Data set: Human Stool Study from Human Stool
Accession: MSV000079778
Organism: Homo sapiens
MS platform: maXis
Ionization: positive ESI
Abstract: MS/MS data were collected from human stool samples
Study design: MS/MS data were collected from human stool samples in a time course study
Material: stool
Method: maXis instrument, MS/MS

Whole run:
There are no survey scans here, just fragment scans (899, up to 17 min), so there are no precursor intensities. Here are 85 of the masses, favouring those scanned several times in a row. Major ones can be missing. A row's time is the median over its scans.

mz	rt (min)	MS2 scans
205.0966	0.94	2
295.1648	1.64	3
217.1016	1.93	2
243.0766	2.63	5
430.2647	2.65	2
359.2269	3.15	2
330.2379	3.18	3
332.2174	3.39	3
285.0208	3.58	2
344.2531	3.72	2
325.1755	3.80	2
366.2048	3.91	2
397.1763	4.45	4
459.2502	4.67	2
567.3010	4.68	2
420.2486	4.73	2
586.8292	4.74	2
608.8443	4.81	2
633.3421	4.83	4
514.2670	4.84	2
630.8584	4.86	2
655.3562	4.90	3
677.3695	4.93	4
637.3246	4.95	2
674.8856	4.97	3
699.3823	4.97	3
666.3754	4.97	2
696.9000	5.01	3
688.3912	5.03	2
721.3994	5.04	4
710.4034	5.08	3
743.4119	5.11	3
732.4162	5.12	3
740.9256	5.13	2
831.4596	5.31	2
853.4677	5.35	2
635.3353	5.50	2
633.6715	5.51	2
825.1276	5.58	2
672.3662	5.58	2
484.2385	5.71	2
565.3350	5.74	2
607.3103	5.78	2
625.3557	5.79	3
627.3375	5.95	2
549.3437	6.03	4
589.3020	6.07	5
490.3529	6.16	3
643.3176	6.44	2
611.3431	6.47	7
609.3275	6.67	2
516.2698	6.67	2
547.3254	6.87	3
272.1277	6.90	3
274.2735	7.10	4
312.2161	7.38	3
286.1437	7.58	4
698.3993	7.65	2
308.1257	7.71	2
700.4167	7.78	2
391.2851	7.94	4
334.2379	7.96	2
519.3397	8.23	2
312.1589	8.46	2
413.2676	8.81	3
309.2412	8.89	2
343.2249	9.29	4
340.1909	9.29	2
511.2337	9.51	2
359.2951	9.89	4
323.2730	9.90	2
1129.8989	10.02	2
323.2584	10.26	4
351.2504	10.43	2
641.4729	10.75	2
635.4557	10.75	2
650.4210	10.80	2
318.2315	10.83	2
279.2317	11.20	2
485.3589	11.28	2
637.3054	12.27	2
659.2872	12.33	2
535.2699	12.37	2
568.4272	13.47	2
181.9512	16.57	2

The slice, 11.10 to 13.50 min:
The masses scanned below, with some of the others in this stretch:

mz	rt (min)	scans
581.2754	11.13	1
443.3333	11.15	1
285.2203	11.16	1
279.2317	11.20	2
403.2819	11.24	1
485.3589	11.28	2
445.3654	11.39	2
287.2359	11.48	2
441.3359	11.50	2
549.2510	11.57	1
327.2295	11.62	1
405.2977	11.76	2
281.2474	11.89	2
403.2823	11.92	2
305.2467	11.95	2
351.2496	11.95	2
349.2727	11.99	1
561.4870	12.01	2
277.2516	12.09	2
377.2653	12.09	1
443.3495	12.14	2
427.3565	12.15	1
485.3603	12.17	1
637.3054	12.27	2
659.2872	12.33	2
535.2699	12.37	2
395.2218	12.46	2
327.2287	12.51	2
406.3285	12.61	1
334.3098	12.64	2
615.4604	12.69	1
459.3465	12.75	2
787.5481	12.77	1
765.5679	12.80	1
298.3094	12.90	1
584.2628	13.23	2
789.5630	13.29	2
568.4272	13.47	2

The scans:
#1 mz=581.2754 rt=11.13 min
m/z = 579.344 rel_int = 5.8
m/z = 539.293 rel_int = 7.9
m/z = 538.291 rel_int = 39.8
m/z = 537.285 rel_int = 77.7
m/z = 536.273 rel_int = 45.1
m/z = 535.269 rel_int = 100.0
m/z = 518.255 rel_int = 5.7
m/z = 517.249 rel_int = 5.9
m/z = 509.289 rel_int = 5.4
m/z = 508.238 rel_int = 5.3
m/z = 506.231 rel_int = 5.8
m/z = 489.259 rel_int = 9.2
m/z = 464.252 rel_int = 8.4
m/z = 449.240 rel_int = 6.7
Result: C34H37N4O5+; most likely C34H36N4O5 as [M+H]+. No structure assigned.
Assigned peaks:
537.285 C33H37N4O3+ (loss of CO2)
535.269 C33H35N4O3+ (loss of CH2O2)
509.289 C32H37N4O2+ (loss of C2O3)
506.231 C33H32NO4+ (loss of CH5N3O)
449.240 C27H33N2O4+
Candidates for C34H36N4O5 [M+H]+, with the chance of each:
44% C=Cc1c2[nH]c(c1C)C=C1NC(=C3c4[nH]c(c(C)c4C(=O)C3C(=O)O)C=c3[nH]c(c(C)c3CC)=C2)C(CCC(=O)O)C1C
8% C=Cc1c(C)c2cc3nc(c(CC(=O)O)c4[nH]c(cc5nc(cc1[nH]2)C(C)=C5CC)c(C)c4C(=O)O)C(CCC=O)C3C
8% CCC1=C(C)c2cc3nc(cc4[nH]c(c5c6[nH]c(cc1n2)c(C)c6C(=O)OC5=O)C(CCC(=O)O)C4C)C(C)=C3C(C)C
40% not listed

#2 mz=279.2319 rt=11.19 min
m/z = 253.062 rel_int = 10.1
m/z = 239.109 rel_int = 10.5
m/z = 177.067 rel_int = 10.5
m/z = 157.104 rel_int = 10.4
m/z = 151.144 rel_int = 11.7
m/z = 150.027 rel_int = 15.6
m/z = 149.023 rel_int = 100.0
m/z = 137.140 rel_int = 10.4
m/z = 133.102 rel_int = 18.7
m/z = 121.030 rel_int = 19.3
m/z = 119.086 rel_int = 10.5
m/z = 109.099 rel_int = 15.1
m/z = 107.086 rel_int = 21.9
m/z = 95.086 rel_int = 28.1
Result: Ion formula probably C18H31O2+. Much of the strong signal is not assigned to this ion.

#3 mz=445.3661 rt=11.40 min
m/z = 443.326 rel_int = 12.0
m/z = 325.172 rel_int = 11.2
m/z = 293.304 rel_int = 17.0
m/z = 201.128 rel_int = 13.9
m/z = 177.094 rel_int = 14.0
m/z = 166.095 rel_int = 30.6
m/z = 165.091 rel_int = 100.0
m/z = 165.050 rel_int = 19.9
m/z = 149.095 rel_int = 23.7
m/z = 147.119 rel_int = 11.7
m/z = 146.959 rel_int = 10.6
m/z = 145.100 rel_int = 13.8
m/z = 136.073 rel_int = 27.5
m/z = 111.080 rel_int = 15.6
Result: Ion formula probably C29H49O3+.

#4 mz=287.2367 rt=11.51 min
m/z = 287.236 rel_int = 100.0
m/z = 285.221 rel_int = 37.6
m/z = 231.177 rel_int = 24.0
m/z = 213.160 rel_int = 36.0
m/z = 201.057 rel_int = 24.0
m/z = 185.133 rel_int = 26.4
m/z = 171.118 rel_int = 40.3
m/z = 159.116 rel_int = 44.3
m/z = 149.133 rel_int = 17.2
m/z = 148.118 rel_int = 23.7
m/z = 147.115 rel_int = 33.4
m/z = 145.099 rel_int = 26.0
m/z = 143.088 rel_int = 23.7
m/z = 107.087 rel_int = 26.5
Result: The ion is C20H31O+.

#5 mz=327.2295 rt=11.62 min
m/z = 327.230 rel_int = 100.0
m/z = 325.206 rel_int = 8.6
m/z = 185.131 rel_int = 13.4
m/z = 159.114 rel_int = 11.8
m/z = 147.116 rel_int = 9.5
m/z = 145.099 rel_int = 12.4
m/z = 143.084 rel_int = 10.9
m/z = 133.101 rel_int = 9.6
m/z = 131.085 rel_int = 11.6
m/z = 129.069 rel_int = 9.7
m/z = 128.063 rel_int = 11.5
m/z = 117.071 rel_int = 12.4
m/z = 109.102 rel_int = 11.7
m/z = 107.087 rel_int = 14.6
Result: Ion formula probably C20H32NaO2+.
Assigned peaks:
327.230 C20H32NaO2+ (precursor)
147.116 C11H15+
133.101 C10H13+
131.085 C10H11+
129.069 C10H9+
128.063 C10H8+•
109.102 C8H13+
Candidates for C20H32O2 [M+Na]+, with the chance of each:
25% Methandriol, CC12CCC(O)CC1=CCC1C2CCC2(C)C1CCC2(C)O
3% 3beta-Methoxyandrost-5-en-16beta-ol, COC1CCC2(C)C(=CCC3C4CC(O)CC4(C)CCC32)C1
72% not listed

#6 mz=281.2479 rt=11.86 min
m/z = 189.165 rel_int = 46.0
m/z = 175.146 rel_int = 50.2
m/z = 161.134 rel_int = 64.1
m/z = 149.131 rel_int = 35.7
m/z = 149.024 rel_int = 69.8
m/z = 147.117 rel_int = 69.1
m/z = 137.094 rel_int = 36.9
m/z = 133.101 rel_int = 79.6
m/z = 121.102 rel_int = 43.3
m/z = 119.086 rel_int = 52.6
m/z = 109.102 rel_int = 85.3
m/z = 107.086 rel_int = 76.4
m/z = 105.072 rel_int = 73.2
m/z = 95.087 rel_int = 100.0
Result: The ion is C18H33O2+. This scan alone may not settle the call. Much of the strong signal is not assigned to this ion.

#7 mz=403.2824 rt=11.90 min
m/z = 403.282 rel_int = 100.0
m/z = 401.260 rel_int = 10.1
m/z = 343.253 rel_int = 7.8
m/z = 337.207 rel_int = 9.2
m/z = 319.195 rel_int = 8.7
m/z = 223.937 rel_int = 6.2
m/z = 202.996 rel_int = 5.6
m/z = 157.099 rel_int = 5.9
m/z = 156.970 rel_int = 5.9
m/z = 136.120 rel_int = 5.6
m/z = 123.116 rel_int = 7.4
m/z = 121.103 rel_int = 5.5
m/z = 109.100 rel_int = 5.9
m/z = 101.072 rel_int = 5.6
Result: Ion formula probably C25H39O4+. This scan alone may not settle the call.

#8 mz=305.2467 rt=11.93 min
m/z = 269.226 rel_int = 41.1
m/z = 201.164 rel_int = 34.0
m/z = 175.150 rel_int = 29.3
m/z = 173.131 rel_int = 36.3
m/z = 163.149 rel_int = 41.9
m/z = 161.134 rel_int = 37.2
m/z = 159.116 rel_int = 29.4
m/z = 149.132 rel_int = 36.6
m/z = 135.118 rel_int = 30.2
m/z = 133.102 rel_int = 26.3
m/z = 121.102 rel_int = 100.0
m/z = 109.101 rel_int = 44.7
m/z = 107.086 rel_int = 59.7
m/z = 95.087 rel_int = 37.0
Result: The ion is C20H33O2+.
Assigned peaks:
269.226 C20H29+ (loss of 2 H2O)
201.164 C15H21+
163.149 C12H19+
159.116 C12H15+
149.132 C11H17+
135.118 C10H15+
133.102 C10H13+
121.102 C9H13+
109.101 C8H13+
107.086 C8H11+
95.087 C7H11+

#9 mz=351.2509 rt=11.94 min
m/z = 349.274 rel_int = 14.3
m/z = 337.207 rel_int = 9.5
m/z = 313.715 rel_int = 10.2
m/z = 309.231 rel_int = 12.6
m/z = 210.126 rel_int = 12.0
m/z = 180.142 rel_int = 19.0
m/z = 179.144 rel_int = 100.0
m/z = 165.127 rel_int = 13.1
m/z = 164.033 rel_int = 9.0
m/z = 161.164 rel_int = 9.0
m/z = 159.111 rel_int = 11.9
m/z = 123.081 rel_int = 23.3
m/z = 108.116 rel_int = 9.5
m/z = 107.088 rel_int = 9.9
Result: Ion formula probably C21H35O4+.
Assigned peaks:
210.126 C12H18O3+•
179.144 C12H19O+
165.127 C11H17O+
123.081 C8H11O+

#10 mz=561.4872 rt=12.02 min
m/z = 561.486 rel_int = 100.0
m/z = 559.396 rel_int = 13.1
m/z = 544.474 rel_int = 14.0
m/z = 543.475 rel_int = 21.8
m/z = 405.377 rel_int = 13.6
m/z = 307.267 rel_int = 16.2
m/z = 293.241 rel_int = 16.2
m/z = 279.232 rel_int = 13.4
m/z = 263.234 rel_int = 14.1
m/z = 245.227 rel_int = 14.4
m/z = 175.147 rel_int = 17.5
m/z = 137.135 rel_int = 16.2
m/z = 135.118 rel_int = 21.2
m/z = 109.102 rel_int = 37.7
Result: Ion formula probably C36H65O4+.

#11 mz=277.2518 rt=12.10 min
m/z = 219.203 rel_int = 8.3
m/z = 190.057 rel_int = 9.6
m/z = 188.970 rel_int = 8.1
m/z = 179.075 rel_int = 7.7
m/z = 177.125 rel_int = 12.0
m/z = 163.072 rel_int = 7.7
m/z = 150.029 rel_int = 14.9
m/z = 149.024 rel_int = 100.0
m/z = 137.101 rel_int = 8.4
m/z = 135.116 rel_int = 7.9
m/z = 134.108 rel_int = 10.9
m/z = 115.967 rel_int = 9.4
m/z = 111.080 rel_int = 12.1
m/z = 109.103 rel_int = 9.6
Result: Ion formula probably C19H33O+. Much of the strong signal is not assigned to this ion.

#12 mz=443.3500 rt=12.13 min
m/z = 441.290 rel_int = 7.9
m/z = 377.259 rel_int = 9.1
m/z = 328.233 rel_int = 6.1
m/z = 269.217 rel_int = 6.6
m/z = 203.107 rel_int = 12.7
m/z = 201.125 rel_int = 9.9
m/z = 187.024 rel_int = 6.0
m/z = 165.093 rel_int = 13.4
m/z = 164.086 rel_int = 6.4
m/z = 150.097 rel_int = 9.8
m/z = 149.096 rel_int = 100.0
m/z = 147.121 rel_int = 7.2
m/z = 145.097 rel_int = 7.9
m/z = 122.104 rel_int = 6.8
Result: Ion formula probably C29H47O3+.
Assigned peaks:
203.107 C13H15O2+
149.096 C10H13O+
Candidates for C29H46O3 [M+H]+, with the chance of each:
46% 7-Oxocholesteryl acetate, CC(=O)OC1CCC2(C)C(=CC(=O)C3C2CCC2(C)C(C(C)CCCC(C)C)CCC32)C1
4% CC(C)=CCCC(C)=CCCC(C)=CCCC(C)(O)CCc1c(C)c(O)c(C)c(C)c1O
50% not listed

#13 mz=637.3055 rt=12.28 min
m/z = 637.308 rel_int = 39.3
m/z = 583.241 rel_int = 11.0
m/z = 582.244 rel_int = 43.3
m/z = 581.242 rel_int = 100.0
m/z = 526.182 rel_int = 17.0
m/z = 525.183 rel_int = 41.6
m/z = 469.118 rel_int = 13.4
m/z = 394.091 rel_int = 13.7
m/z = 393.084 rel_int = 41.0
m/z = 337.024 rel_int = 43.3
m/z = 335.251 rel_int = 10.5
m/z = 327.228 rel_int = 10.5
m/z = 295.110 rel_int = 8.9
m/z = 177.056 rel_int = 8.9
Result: Ion formula probably C33H51O8P2+.
Assigned peaks:
637.308 C33H51O8P2+ (precursor)
581.242 C29H43O8P2+ (loss of C4H8)
525.183 C25H35O8P2+
469.118 C21H27O8P2+
393.084 C15H23O8P2+
327.228 C15H36O5P+
Candidates for C33H50O8P2 [M+H]+, with the chance of each:
47% CC(C)(C)c1ccc(OP2(=O)OCC3(CO2)COP(=O)(Oc2ccc(C(C)(C)C)cc2C(C)(C)C)OC3)c(C(C)(C)C)c1
53% not listed

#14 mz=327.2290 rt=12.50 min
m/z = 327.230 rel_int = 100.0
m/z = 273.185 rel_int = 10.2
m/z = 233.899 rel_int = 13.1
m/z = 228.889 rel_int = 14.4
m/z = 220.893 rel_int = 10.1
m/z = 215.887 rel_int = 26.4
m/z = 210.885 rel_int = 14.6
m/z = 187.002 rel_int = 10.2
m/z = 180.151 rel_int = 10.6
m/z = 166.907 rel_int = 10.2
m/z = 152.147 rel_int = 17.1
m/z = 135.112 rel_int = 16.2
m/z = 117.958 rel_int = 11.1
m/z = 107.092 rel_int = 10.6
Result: Ion formula probably C20H32NaO2+. This scan alone may not settle the call. Much of the strong signal is not assigned to this ion.

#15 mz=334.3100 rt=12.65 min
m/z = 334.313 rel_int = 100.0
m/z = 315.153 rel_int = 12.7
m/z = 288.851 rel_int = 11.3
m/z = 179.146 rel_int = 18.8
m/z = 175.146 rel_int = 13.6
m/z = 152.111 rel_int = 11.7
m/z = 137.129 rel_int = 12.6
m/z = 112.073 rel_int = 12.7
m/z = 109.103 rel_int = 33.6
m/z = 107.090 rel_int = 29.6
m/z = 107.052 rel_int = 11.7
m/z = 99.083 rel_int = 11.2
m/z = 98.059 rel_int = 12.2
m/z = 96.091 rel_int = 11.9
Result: Ion formula probably C22H40NO+. Much of the strong signal is not assigned to this ion.

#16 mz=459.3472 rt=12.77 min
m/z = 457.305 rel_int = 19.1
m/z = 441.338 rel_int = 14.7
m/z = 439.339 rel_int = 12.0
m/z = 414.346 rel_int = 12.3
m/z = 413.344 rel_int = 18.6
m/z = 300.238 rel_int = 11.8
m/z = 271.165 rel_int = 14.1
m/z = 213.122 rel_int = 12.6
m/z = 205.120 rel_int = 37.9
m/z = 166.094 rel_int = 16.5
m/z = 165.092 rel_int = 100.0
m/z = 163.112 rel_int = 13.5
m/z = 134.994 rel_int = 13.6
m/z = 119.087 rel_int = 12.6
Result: Ion formula probably C29H47O4+. Much of the strong signal is not assigned to this ion.

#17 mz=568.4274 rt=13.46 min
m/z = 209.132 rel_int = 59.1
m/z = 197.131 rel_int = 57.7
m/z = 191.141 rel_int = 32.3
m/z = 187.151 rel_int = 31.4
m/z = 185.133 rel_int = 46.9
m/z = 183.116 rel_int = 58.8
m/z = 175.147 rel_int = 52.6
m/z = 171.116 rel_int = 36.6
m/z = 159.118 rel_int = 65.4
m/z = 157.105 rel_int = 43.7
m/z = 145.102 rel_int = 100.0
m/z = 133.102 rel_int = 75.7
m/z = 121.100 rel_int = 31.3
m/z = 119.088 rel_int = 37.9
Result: Fragments with one fitting formula: 145.102 C11H13+, 133.102 C10H13+.

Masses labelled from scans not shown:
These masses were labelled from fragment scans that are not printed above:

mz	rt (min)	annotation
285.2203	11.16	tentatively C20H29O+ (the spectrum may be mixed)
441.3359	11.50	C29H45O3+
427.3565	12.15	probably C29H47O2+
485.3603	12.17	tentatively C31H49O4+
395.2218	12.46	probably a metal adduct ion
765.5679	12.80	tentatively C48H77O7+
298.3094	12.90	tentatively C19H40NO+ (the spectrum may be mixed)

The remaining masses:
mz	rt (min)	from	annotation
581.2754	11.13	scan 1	probably C34H36N4O5 [M+H]+
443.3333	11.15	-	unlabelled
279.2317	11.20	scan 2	tentatively C18H31O2+ (the spectrum may be mixed)
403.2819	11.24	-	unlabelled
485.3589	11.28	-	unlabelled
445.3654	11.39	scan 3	tentatively C29H49O3+
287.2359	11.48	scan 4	probably C20H31O+
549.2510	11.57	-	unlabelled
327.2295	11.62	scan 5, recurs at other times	tentatively C20H32NaO2+ (perhaps background, or a peak's tail)
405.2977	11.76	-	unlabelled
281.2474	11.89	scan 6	probably C18H33O2+ (the spectrum may be mixed)
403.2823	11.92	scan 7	tentatively C25H39O4+
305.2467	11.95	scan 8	C20H33O2+
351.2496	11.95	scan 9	tentatively C21H35O4+
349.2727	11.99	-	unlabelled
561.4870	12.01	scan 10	tentatively C36H65O4+
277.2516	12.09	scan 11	tentatively C19H33O+ (the spectrum may be mixed)
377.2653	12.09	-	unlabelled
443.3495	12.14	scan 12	tentatively C29H47O3+
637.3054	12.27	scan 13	tentatively C33H51O8P2+
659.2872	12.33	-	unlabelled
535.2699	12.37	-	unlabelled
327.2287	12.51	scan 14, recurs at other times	tentatively C20H32NaO2+ (the spectrum may be mixed) (perhaps background, or a peak's tail)
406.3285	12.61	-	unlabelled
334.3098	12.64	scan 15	tentatively C22H40NO+ (the spectrum may be mixed)
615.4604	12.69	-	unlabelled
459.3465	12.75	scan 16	tentatively C29H47O4+ (the spectrum may be mixed)
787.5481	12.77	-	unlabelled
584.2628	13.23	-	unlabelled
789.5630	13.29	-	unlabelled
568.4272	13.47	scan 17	unlabelled